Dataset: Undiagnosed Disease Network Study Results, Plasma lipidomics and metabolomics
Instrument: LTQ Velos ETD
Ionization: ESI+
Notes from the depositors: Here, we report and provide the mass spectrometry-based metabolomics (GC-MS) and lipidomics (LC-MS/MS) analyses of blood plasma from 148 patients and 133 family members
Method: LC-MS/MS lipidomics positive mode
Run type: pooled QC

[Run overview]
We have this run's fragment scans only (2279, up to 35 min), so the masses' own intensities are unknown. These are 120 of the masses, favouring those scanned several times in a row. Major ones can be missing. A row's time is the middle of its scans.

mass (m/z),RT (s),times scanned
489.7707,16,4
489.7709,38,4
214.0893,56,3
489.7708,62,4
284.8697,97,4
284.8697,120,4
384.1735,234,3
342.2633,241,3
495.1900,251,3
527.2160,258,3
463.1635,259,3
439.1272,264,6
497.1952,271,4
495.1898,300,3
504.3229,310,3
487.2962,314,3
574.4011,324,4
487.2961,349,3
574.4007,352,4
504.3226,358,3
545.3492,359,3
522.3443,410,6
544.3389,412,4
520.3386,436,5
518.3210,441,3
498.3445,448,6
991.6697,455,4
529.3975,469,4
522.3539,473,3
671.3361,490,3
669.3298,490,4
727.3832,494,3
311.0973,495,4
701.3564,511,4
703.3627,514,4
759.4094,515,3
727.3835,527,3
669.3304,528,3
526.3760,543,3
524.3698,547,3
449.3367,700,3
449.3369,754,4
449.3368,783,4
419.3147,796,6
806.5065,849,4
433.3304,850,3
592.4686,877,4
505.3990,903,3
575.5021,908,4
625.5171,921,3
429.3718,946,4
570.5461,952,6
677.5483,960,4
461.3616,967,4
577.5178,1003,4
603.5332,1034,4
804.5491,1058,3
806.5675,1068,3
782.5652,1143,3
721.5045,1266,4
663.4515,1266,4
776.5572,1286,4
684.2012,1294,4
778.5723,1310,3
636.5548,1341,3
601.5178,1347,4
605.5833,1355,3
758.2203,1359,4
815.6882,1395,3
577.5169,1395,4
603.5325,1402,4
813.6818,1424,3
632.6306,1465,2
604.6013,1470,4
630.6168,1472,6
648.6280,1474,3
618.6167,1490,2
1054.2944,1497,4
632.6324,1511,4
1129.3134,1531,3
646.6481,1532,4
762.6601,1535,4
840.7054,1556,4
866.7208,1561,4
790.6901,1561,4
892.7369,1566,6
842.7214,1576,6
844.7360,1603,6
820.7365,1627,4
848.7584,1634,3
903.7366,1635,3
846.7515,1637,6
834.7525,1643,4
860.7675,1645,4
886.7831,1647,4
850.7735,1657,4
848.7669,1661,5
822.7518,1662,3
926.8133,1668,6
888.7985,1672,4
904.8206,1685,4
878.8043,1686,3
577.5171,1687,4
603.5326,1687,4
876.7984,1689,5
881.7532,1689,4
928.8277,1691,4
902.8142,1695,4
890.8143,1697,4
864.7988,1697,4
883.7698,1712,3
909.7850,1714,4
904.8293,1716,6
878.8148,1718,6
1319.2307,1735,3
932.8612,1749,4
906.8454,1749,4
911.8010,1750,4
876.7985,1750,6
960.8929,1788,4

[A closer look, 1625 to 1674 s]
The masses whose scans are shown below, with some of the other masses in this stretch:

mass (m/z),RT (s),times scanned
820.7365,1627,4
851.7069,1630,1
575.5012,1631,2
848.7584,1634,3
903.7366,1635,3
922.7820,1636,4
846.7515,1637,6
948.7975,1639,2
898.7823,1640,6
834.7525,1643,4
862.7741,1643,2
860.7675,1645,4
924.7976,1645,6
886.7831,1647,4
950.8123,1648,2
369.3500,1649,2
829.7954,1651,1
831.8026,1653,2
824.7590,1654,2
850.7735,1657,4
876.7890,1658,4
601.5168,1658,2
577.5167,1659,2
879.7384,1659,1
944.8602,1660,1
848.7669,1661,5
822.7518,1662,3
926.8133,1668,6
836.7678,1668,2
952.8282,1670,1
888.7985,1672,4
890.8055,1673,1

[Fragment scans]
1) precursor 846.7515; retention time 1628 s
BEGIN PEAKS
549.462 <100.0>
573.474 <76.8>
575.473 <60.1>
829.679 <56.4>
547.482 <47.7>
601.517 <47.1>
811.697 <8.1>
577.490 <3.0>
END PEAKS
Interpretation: Ion formula C53H100NO6+; adduct and structure open. A better scan would help confirm this. Some main peaks are unassigned, so the spectrum may be mixed.

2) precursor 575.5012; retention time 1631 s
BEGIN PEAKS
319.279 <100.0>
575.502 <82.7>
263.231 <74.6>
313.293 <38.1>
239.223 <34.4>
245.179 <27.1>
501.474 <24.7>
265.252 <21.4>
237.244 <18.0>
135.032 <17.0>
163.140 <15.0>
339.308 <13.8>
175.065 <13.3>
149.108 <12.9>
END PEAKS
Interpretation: Ion formula C37H67O4+; adduct and structure open. A better scan would help confirm this. Some main peaks are unassigned, so the spectrum may be mixed.

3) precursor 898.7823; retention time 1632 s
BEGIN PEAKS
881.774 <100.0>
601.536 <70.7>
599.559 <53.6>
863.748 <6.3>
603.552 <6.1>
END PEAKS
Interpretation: Ion formula probably C57H104NO6+.

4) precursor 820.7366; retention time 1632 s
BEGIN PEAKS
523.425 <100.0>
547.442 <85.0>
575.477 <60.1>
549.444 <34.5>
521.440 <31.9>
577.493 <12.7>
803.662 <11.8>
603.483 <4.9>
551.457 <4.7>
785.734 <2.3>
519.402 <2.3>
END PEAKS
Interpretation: Ion formula probably C51H98NO6+. A better scan would help confirm this. Some main peaks are unassigned, so the spectrum may be mixed.

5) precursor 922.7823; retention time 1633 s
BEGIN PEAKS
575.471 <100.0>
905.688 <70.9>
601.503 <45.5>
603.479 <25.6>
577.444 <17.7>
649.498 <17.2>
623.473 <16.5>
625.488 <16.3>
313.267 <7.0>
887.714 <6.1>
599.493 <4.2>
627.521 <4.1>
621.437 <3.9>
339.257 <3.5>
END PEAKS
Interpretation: Ion formula probably C59H104NO6+.

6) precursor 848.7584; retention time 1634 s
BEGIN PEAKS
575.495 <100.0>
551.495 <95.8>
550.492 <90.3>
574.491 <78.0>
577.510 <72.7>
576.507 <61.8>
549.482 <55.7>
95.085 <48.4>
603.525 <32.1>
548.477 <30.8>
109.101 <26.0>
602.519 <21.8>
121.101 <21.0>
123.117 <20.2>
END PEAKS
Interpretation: Ion formula C53H100NO6+; adduct and structure open. The selected precursor is its M+2 isotope peak.

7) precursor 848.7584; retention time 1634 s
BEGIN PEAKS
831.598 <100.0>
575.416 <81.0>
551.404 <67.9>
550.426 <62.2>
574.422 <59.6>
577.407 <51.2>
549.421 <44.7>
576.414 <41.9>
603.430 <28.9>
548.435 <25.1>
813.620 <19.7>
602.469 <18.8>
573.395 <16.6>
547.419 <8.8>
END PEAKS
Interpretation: Ion formula probably C53H100NO6+. The selected precursor is its M+2 isotope peak.

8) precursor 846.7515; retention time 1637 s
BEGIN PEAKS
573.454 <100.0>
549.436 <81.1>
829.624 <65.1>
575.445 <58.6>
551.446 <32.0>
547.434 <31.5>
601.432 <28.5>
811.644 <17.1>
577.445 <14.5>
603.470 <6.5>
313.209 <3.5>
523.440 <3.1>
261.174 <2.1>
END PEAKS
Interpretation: Ion formula C53H100NO6+; adduct and structure open. A better scan would help confirm this. Some main peaks are unassigned, so the spectrum may be mixed.

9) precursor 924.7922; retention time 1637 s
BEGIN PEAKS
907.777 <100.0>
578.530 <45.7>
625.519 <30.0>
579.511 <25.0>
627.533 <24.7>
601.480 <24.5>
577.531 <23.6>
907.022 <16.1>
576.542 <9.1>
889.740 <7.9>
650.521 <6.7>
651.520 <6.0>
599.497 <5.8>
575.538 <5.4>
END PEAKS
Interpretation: Ion formula C59H104NO6+; adduct and structure open. Confidence 0.92. Class: Glycerolipids. The selected precursor is its M+2 isotope peak.

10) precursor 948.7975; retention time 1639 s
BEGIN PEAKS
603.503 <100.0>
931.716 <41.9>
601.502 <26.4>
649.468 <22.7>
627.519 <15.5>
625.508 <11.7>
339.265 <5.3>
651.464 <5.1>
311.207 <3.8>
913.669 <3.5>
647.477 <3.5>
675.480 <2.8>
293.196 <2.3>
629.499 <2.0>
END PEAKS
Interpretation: Ion formula probably C61H106NO6+.

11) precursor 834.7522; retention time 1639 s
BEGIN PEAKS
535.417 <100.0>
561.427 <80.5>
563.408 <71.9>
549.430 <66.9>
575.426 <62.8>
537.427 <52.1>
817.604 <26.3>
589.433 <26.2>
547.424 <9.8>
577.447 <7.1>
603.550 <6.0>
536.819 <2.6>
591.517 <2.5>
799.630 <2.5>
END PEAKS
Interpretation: Ion formula probably C52H100NO6+. Some main peaks are unassigned, so the spectrum may be mixed.

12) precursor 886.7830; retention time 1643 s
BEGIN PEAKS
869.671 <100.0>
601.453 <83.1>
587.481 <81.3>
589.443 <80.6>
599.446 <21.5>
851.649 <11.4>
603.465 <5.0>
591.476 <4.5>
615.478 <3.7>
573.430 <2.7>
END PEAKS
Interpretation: Ion formula C56H104NO6+; adduct and structure open. A better scan would help confirm this. Some main peaks are unassigned, so the spectrum may be mixed.

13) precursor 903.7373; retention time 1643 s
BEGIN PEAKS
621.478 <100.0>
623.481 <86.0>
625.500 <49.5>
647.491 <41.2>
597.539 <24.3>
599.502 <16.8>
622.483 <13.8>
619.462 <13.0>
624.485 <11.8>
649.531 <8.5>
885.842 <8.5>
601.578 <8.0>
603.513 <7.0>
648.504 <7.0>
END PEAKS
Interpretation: Ion formula C57H100NaO6+; adduct and structure open. A better scan would help confirm this. Some main peaks are unassigned, so the spectrum may be mixed.

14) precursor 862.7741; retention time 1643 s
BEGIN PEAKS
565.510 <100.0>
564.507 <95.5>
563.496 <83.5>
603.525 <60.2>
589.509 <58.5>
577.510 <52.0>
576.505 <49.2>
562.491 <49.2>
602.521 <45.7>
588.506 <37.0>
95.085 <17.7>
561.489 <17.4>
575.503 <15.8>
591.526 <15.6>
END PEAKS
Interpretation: Ion formula probably C54H102NO6+. The selected precursor is its M+2 isotope peak.

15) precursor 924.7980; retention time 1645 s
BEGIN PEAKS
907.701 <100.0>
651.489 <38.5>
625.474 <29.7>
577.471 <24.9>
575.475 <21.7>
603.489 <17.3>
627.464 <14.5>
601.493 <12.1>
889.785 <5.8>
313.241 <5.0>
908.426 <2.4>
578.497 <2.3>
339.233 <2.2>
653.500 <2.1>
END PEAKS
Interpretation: Ion formula probably C59H106NO6+. Some main peaks are unassigned, so the spectrum may be mixed.

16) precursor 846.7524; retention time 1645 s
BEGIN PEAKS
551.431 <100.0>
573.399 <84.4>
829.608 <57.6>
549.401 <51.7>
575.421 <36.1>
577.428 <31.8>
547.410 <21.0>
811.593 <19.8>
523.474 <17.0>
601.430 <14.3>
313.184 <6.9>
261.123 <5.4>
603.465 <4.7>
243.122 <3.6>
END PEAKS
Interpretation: Ion formula probably C53H100NO6+.

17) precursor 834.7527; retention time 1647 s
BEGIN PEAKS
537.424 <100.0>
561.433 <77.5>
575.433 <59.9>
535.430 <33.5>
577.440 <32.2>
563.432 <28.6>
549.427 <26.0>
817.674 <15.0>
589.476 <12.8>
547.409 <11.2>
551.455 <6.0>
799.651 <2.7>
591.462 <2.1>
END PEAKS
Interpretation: Ion formula C52H100NO6+; adduct and structure open. A better scan would help confirm this. Some main peaks are unassigned, so the spectrum may be mixed.

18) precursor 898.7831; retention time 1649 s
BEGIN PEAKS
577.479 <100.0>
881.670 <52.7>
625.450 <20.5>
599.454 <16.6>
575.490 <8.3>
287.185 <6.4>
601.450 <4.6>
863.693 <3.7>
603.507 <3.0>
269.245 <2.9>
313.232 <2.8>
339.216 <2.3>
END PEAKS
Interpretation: Ion formula probably C57H104NO6+.

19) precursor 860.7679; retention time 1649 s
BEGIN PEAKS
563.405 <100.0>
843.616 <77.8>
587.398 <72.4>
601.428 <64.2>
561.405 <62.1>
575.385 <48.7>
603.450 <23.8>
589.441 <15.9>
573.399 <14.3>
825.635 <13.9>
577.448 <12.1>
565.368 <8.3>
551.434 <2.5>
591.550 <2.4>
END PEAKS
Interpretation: Ion formula probably C54H102NO6+. A better scan would help confirm this. Some main peaks are unassigned, so the spectrum may be mixed.

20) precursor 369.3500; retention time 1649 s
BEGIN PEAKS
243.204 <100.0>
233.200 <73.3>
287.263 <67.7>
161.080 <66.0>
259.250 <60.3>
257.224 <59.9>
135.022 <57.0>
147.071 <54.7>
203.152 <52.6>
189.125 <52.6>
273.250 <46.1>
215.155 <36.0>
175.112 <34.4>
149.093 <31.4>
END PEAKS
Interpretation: Ion formula C27H45+; adduct and structure open. A better scan would help confirm this. Some main peaks are unassigned, so the spectrum may be mixed.

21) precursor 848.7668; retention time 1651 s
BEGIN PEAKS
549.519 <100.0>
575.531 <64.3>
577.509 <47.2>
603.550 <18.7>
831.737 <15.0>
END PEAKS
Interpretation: Ion formula C53H102NO6+; adduct and structure open. A better scan would help confirm this.

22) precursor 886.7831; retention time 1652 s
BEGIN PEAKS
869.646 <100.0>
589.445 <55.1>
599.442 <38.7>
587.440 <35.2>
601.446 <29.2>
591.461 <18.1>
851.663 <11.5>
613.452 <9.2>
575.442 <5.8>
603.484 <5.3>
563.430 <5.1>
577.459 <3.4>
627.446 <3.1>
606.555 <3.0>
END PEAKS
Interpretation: Ion formula C56H104NO6+; adduct and structure open. A better scan would help confirm this. Some main peaks are unassigned, so the spectrum may be mixed.

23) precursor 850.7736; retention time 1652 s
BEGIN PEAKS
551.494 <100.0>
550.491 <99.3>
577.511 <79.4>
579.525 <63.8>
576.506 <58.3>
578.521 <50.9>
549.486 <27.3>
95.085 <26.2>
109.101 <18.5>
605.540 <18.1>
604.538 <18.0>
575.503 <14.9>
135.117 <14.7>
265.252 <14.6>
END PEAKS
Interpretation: Ion formula probably C53H102NO6+. The selected precursor is its M+2 isotope peak.

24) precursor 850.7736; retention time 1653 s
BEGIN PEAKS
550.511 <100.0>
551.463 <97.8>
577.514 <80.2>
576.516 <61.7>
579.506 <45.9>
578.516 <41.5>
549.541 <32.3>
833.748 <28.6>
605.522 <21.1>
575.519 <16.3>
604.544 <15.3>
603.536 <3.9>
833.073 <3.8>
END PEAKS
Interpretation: Ion formula probably C53H102NO6+. The selected precursor is its M+2 isotope peak.

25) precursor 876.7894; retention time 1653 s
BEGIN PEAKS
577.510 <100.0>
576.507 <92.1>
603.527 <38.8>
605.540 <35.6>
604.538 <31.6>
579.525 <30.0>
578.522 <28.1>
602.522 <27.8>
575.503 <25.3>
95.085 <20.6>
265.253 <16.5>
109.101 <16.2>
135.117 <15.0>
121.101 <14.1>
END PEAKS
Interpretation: Ion formula probably C55H104NO6+. The selected precursor is its M+2 isotope peak.

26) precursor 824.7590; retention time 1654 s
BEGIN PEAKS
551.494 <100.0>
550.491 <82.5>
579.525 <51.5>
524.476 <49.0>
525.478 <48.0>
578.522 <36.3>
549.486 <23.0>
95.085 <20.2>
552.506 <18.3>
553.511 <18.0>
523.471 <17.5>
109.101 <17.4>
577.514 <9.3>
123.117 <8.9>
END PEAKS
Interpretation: Ion formula probably C51H100NO6+. The selected precursor is its M+2 isotope peak.

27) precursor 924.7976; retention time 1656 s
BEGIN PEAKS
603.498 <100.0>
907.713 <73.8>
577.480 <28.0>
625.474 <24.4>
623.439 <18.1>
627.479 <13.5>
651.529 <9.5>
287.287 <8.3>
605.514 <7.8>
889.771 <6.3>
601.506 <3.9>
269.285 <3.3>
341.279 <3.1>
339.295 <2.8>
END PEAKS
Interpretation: Ion formula probably C59H106NO6+.

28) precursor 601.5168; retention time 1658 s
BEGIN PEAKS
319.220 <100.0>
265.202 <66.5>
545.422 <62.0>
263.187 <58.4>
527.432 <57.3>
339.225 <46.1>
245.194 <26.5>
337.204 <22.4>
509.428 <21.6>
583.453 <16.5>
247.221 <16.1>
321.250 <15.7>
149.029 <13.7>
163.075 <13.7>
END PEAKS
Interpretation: Ion formula probably C39H69O4+. A better scan would help confirm this. Some main peaks are unassigned, so the spectrum may be mixed.

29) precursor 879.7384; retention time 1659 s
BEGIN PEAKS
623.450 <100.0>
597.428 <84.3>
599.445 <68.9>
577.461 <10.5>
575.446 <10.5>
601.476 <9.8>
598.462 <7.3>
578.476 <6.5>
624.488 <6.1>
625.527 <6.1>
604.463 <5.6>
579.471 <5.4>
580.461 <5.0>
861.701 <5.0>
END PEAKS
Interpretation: Ion formula probably C55H100NaO6+. A better scan would help confirm this. Some main peaks are unassigned, so the spectrum may be mixed.

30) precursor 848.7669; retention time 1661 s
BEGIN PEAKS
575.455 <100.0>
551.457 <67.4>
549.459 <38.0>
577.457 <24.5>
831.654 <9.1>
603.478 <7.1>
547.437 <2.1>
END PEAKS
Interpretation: Ion formula probably C53H102NO6+. Some main peaks are unassigned, so the spectrum may be mixed.

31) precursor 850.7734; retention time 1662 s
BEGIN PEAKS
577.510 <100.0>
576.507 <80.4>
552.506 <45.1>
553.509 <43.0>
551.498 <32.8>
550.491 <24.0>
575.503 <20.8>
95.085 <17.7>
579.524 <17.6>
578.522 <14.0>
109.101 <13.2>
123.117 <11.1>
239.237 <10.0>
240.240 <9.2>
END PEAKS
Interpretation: Ion formula C53H102NO6+; adduct and structure open. The selected precursor is its M+2 isotope peak.

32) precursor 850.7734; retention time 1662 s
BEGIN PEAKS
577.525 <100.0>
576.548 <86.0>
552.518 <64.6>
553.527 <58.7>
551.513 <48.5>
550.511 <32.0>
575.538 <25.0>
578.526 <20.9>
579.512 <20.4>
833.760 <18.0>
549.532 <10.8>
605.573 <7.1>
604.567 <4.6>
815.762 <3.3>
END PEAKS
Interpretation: Ion formula probably C53H102NO6+. The selected precursor is its M+2 isotope peak.

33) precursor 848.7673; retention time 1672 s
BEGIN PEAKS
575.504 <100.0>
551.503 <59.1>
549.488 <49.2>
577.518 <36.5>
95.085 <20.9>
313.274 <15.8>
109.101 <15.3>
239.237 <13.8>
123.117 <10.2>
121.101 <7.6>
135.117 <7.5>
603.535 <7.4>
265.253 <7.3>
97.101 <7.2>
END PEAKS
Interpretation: Lipid: TG 50:2 (C53H98O6, [M+NH4]+).
Peak assignments:
603.535 = C39H71O4+
577.518 = C37H69O4+
575.504 = C37H67O4+
551.503 = C35H67O4+
549.488 = C35H65O4+
313.274 = C19H37O3+
265.253 = C18H33O+
239.237 = C16H31O+
135.117 = C10H15+
123.117 = C9H15+
121.101 = C9H13+
109.101 = C8H13+
97.101 = C7H13+
95.085 = C7H11+

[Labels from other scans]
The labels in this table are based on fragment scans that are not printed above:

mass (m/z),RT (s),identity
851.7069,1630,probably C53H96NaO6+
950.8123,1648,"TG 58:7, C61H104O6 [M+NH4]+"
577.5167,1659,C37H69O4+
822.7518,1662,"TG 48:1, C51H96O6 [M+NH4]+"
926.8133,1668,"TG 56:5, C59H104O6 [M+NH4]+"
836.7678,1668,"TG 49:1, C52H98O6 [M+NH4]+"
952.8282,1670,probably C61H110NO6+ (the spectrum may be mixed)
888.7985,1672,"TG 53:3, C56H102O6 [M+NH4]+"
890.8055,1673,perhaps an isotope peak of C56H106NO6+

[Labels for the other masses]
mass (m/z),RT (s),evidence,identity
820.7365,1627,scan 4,tentatively C51H98NO6+ (the spectrum may be mixed)
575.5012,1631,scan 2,probably C37H67O4+ (the spectrum may be mixed)
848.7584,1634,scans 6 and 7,perhaps an isotope peak of C53H100NO6+
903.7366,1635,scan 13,probably C57H100NaO6+ (the spectrum may be mixed)
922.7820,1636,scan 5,tentatively C59H104NO6+
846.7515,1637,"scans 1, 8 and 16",probably C53H100NO6+ (the spectrum may be mixed)
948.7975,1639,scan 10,tentatively C61H106NO6+
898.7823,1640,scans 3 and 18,tentatively C57H104NO6+
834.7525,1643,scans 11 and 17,tentatively C52H100NO6+ (the spectrum may be mixed)
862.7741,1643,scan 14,perhaps an isotope peak of C54H102NO6+
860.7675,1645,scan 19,tentatively C54H102NO6+ (the spectrum may be mixed)
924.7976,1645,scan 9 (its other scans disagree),perhaps an isotope peak of C59H104NO6+
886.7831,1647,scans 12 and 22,probably C56H104NO6+ (the spectrum may be mixed)
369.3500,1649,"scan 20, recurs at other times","probably C27H45+ (the spectrum may be mixed) (perhaps background, or a peak's tail)"
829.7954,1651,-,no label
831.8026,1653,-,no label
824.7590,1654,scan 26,perhaps an isotope peak of C51H100NO6+
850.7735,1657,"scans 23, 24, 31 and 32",perhaps an isotope peak of C53H102NO6+
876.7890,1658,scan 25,perhaps an isotope peak of C55H104NO6+
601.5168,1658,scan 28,tentatively C39H69O4+ (the spectrum may be mixed)
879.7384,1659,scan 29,tentatively C55H100NaO6+ (the spectrum may be mixed)
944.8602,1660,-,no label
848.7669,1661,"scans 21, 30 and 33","TG 50:2, C53H98O6 [M+NH4]+"